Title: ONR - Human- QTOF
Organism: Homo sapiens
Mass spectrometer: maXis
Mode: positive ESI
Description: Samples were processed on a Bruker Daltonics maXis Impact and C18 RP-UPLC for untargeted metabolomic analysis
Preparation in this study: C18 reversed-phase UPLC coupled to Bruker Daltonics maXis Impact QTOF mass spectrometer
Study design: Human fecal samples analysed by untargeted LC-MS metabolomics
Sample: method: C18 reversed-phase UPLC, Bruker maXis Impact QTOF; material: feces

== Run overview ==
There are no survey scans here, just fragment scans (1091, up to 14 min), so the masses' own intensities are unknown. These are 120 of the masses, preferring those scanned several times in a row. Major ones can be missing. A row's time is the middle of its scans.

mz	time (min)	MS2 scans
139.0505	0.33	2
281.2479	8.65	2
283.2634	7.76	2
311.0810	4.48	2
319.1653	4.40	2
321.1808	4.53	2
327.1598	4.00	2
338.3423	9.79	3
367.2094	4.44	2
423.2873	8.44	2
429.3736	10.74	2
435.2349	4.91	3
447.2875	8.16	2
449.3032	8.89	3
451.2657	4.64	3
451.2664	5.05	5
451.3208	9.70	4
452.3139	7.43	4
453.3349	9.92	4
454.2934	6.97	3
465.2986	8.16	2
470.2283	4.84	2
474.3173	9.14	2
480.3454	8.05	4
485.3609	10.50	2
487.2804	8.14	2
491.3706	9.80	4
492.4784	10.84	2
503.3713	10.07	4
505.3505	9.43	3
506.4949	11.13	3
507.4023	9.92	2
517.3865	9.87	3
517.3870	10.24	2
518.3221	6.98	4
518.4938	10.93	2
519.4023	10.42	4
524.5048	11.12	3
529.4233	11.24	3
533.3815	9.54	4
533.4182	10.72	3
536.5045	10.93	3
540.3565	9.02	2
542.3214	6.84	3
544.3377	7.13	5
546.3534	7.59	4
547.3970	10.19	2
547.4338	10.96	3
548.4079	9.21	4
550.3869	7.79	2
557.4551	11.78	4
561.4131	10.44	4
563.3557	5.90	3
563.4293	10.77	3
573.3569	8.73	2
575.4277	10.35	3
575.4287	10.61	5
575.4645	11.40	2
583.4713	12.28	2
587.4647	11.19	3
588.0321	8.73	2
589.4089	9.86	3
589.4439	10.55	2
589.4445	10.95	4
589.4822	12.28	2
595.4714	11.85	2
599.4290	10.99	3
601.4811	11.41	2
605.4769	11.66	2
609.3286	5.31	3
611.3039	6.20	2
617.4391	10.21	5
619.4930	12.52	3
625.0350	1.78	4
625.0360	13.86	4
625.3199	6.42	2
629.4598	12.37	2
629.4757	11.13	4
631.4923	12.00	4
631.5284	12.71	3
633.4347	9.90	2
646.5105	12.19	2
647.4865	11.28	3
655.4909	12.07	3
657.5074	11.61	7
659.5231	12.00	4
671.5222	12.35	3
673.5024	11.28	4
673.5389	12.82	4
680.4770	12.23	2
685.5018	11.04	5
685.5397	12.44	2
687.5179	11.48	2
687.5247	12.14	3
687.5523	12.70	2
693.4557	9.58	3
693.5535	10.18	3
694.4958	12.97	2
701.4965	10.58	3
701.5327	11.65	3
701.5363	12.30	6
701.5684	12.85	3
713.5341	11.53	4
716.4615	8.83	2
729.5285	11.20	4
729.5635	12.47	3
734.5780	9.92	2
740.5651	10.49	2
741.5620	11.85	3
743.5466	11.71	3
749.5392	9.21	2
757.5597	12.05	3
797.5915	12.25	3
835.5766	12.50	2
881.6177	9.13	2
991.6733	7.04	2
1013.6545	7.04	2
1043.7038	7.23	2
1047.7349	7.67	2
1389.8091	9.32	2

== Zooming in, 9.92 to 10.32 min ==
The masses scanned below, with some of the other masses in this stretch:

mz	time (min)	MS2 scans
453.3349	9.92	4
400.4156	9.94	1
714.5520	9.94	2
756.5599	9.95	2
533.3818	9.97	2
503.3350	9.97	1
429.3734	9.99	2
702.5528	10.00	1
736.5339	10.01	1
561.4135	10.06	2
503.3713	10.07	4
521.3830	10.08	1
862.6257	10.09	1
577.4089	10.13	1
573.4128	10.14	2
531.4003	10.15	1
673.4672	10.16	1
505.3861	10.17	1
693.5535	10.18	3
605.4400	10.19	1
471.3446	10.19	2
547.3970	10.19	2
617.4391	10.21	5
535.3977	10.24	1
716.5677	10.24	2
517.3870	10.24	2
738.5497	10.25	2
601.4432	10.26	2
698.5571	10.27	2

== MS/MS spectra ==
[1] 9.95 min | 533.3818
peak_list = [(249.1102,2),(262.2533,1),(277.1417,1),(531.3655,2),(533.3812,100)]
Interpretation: Tentative composition C30H54NaO6+.
Peak assignments: 249.1102 = C12H18NaO4+; 277.1417 = C14H22NaO4+; 533.3812 = C30H54NaO6+ (precursor)

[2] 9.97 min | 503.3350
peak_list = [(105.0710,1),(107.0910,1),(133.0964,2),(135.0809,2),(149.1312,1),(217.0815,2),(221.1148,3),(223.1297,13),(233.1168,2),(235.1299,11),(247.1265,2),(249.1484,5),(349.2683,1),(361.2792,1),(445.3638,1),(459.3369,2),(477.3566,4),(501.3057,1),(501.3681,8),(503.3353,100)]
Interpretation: Tentative composition C28H48NaO6+.

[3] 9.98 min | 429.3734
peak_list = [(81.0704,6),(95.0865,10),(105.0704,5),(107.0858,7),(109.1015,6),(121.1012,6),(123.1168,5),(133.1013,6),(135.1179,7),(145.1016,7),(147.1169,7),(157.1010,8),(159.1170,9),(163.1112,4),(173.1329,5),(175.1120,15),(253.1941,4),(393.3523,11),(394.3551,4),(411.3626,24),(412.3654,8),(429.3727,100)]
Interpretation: Tentatively CCC(CCC(C)C1CCC2C3C(=O)C=C4CC(O)CCC4(C)C3CCC12C)C(C)C or a related isomer (C29H48O2, [M+H]+). Class: Steroids and steroid derivatives.
Peak assignments: 81.0704 = C6H9+; 95.0865 = C7H11+; 105.0704 = C8H9+; 107.0858 = C8H11+; 109.1015 = C8H13+; 121.1012 = C9H13+; 123.1168 = C9H15+; 133.1013 = C10H13+; 135.1179 = C10H15+; 145.1016 = C11H13+; 147.1169 = C11H15+; 157.1010 = C12H13+; 159.1170 = C12H15+; 163.1112 = C11H15O+; 173.1329 = C13H17+; 175.1120 = C12H15O+; 393.3523 = C29H45+ loss of 2 H2O; 411.3626 = C29H47O+ loss of H2O; 429.3727 = C29H49O2+ (precursor)
Ranked candidates for C29H48O2 [M+H]+: 0.24 CCC(CCC(C)C1CCC2C3C(=O)C=C4CC(O)CCC4(C)C3CCC12C)C(C)C; 0.10 6alpha-hydroxystigmast-4-en-3-one, CCC(CCC(C)C1CCC2C3CC(O)C4=CC(=O)CCC4(C)C3CCC12C)C(C)C; 0.05 CCC(CCC(C)C1CCC2C3C(C=O)=C4CC(O)CCC4(C)C3CCC12C)C(C)C; 0.61 something else

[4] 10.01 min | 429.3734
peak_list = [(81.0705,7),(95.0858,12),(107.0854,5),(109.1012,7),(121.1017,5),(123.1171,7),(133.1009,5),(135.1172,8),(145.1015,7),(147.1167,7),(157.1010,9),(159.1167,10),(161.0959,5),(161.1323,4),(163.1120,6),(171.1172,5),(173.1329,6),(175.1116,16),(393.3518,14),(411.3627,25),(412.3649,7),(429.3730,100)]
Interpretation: Tentatively CCC(CCC(C)C1CCC2C3C(=O)C=C4CC(O)CCC4(C)C3CCC12C)C(C)C or a related isomer (C29H48O2, [M+H]+). Class: Steroids and steroid derivatives.
Peak assignments: 81.0705 = C6H9+; 95.0858 = C7H11+; 107.0854 = C8H11+; 109.1012 = C8H13+; 121.1017 = C9H13+; 123.1171 = C9H15+; 133.1009 = C10H13+; 135.1172 = C10H15+; 145.1015 = C11H13+; 147.1167 = C11H15+; 157.1010 = C12H13+; 159.1167 = C12H15+; 161.0959 = C11H13O+; 161.1323 = C12H17+; 163.1120 = C11H15O+; 171.1172 = C13H15+; 173.1329 = C13H17+; 175.1116 = C12H15O+; 393.3518 = C29H45+ loss of 2 H2O; 411.3627 = C29H47O+ loss of H2O; 429.3730 = C29H49O2+ (precursor)
Ranked candidates for C29H48O2 [M+H]+: 0.24 CCC(CCC(C)C1CCC2C3C(=O)C=C4CC(O)CCC4(C)C3CCC12C)C(C)C; 0.10 6alpha-hydroxystigmast-4-en-3-one, CCC(CCC(C)C1CCC2C3CC(O)C4=CC(=O)CCC4(C)C3CCC12C)C(C)C; 0.05 CCC(CCC(C)C1CCC2C3C(C=O)=C4CC(O)CCC4(C)C3CCC12C)C(C)C; 0.61 something else

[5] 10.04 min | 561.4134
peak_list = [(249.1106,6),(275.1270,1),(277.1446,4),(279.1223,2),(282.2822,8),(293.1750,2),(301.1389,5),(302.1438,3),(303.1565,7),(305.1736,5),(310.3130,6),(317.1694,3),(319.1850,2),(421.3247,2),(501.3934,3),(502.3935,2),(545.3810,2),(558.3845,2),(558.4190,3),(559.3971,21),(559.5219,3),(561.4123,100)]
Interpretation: Tentative composition C32H58NaO6+.

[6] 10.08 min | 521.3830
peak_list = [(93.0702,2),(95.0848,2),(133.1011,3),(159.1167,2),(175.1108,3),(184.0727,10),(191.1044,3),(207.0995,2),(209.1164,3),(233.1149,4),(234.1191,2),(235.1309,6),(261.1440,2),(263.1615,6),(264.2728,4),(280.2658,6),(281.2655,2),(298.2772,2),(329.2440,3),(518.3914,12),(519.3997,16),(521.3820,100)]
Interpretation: Fragments with one fitting formula: 159.1167 C12H15+, 133.1011 C10H13+, 93.0702 C7H9+.

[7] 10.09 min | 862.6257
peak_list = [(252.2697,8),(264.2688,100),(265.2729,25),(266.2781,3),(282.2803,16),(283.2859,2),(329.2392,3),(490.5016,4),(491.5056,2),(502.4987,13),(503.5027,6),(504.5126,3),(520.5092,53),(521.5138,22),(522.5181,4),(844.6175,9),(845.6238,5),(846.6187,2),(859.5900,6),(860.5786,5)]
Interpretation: [M+H]+ of Hex2Cer 18:1;O2/16:0, C46H87NO13; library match, given at the level the spectrum supports. Class: dihexosylceramide.
Peak assignments: 252.2697 = C17H34N+; 264.2688 = C18H34N+; 282.2803 = C18H36NO+; 502.4987 = C34H64NO+; 520.5092 = C34H66NO2+; 844.6175 = C46H86NO12+ loss of H2O

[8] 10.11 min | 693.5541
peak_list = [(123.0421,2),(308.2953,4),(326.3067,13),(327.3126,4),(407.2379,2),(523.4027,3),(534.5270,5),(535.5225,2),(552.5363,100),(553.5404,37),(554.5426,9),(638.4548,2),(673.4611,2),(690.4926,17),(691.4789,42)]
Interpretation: Probably PE-Cer 35:0;O3, C37H77N2O7P, as [M+H]+.
Peak assignments: 308.2953 = C20H38NO+; 326.3067 = C20H40NO2+; 534.5270 = C35H68NO2+; 552.5363 = C35H70NO3+

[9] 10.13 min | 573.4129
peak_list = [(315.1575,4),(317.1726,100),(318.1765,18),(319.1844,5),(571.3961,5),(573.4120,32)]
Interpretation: C33H58NaO6+; most likely C33H58O6 as [M+Na]+. No structure assigned.
Peak assignments: 315.1575 = C17H24NaO4+; 317.1726 = C17H26NaO4+; 573.4120 = C33H58NaO6+ (precursor)

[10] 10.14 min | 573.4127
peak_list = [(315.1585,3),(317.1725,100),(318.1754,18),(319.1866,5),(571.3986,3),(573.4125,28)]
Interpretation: C33H58NaO6+; most likely C33H58O6 as [M+Na]+. No structure assigned.
Peak assignments: 317.1725 = C17H26NaO4+; 573.4125 = C33H58NaO6+ (precursor)

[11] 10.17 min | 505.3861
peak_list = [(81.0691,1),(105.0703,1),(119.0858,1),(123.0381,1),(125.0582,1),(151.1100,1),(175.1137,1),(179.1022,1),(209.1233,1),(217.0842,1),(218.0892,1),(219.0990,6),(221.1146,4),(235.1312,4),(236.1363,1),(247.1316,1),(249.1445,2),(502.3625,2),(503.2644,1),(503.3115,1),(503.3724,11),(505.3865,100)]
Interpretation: Fragments with one fitting formula: 119.0858 C9H11+, 105.0703 C8H9+.

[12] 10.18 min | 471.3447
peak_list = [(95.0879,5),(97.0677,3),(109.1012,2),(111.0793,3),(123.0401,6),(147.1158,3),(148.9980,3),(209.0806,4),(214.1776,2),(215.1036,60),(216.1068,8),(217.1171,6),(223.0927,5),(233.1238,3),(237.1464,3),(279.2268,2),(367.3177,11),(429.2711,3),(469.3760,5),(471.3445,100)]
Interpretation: Tentative composition C28H48NaO4+.

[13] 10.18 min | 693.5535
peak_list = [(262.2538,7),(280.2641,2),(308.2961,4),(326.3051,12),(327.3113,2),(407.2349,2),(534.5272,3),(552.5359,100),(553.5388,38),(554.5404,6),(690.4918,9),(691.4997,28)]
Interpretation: Probably PE-Cer 35:0;O3, C37H77N2O7P, as [M+H]+.
Peak assignments: 262.2538 = C18H32N+; 308.2961 = C20H38NO+; 326.3051 = C20H40NO2+; 552.5359 = C35H70NO3+

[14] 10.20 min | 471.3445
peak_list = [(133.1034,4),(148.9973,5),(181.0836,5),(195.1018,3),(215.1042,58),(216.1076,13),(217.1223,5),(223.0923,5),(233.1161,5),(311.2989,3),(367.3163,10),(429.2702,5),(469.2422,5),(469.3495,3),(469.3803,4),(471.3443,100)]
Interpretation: Tentative composition C28H48NaO4+.
Peak assignments: 181.0836 = C8H14NaO3+; 195.1018 = C11H15O3+; 215.1042 = C12H16NaO2+; 217.1223 = C14H17O2+; 233.1161 = C12H18NaO3+; 471.3443 = C28H48NaO4+ (precursor)

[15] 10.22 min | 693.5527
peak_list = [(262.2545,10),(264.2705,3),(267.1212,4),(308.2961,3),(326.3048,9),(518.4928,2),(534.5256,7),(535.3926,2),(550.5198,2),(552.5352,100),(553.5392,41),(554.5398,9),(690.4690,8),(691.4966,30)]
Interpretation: Probably PE-Cer 35:0;O3, C37H77N2O7P, as [M+H]+.
Peak assignments: 262.2545 = C18H32N+; 326.3048 = C20H40NO2+; 534.5256 = C35H68NO2+; 552.5352 = C35H70NO3+

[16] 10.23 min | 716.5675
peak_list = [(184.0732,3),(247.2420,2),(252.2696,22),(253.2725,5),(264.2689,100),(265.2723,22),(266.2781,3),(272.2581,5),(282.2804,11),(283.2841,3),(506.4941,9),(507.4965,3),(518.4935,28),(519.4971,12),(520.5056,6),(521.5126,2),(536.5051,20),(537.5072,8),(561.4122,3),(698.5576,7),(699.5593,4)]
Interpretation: C40H78NO9+; most likely C40H77NO9 as [M+H]+. No structure assigned. Class: Sphingolipids.
Peak assignments: 252.2696 = C17H34N+; 264.2689 = C18H34N+; 272.2581 = C16H34NO2+; 282.2804 = C18H36NO+; 506.4941 = C33H64NO2+; 518.4935 = C34H64NO2+; 536.5051 = C34H66NO3+; 698.5576 = C40H76NO8+ loss of H2O

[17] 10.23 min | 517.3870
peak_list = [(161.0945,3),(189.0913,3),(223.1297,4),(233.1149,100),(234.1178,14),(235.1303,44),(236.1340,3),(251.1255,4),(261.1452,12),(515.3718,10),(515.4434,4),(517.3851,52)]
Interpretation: C30H54NaO5+; most likely C30H54O5 as [M+Na]+. No structure assigned.
Peak assignments: 233.1149 = C12H18NaO3+; 235.1303 = C12H20NaO3+; 251.1255 = C12H20NaO4+; 517.3851 = C30H54NaO5+ (precursor)

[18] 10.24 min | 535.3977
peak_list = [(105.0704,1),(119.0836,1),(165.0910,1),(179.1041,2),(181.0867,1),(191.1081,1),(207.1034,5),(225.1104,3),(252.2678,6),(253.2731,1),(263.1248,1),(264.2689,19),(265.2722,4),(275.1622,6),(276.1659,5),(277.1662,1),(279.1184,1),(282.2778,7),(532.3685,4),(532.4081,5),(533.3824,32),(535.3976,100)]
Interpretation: Tentative composition C30H56NaO6+. Another ion of the same compound would help confirm this.

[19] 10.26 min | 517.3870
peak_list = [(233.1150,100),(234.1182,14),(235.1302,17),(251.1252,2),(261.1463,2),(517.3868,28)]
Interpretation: C30H54NaO5+; most likely C30H54O5 as [M+Na]+. No structure assigned.
Peak assignments: 233.1150 = C12H18NaO3+; 235.1302 = C12H20NaO3+; 517.3868 = C30H54NaO5+ (precursor)

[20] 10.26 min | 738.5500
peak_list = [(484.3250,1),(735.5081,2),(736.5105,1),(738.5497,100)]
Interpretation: Comes out with scan 16, and together they fit one molecule, C40H77NO9, as [M+H]+ there and [M+Na]+ here. So this ion is probably C40H77NNaO9+.

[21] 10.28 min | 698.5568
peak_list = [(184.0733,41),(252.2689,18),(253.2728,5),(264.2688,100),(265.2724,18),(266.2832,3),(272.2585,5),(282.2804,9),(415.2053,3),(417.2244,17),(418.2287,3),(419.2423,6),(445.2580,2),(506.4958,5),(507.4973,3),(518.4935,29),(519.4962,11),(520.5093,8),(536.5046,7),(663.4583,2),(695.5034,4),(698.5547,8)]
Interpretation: Comes out with scan 16, and the two masses fit one molecule, C40H77NO9, as [M+H]+ there and [M+H-H2O]+ here. From this scan alone: Fragments are those of a hexosylceramide. Mass fits HexCer 18:1;O2/16:1, C40H75NO8, as [M+H]+.
Peak assignments: 252.2689 = C17H34N+; 264.2688 = C18H34N+; 272.2585 = C16H34NO2+; 282.2804 = C18H36NO+; 506.4958 = C33H64NO2+; 518.4935 = C34H64NO2+; 520.5093 = C34H66NO2+; 536.5046 = C34H66NO3+; 698.5547 = C40H76NO8+ (precursor)

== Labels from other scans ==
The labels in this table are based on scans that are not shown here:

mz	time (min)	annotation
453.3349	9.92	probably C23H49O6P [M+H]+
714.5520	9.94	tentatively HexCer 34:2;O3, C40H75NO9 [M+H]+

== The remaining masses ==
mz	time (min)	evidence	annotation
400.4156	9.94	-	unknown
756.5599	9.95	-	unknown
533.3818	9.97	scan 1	tentatively C30H54NaO6+
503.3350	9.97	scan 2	tentatively C28H48NaO6+
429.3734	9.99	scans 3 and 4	tentatively CCC(CCC(C)C1CCC2C3C(=O)C=C4CC(O)CCC4(C)C3CCC12C)C(C)C or an isomer, C29H48O2 [M+H]+
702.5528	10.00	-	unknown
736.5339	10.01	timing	probably [M+Na]+ of the molecule that gives 714.5520 (tentatively HexCer 34:2;O3)
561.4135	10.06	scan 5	tentatively C32H58NaO6+
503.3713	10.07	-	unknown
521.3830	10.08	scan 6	unknown
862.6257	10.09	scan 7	putatively Hex2Cer 18:1;O2/16:0, C46H87NO13 [M+H]+
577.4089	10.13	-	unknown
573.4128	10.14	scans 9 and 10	probably C33H58O6 [M+Na]+
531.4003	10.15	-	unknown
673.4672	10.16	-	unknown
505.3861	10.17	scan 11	unknown
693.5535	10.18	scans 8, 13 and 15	likely PE-Cer 35:0;O3, C37H77N2O7P [M+H]+
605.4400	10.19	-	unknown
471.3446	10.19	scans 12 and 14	tentatively C28H48NaO4+
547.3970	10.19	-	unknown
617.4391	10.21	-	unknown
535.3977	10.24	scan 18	tentatively C30H56NaO6+
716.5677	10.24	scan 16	probably C40H77NO9 [M+H]+
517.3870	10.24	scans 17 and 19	probably C30H54O5 [M+Na]+
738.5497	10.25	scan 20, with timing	probably [M+Na]+ of the molecule that gives 716.5677 (C40H77NO9)
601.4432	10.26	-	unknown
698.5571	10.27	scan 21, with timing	HexCer 18:1;O2/16:1, C40H75NO8 [M+H]+, though it may just be [M+H-H2O]+ of the molecule that gives 716.5677 (C40H77NO9)

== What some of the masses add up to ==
- At 9.94 min, 2 masses probably come from one molecule, tentatively HexCer 34:2;O3 (C40H75NO9): 714.5520 [M+H]+ and 736.5339 [M+Na]+.
- At 10.24 min, 2 masses probably come from one molecule, C40H77NO9: 716.5677 [M+H]+ and 738.5497 [M+Na]+.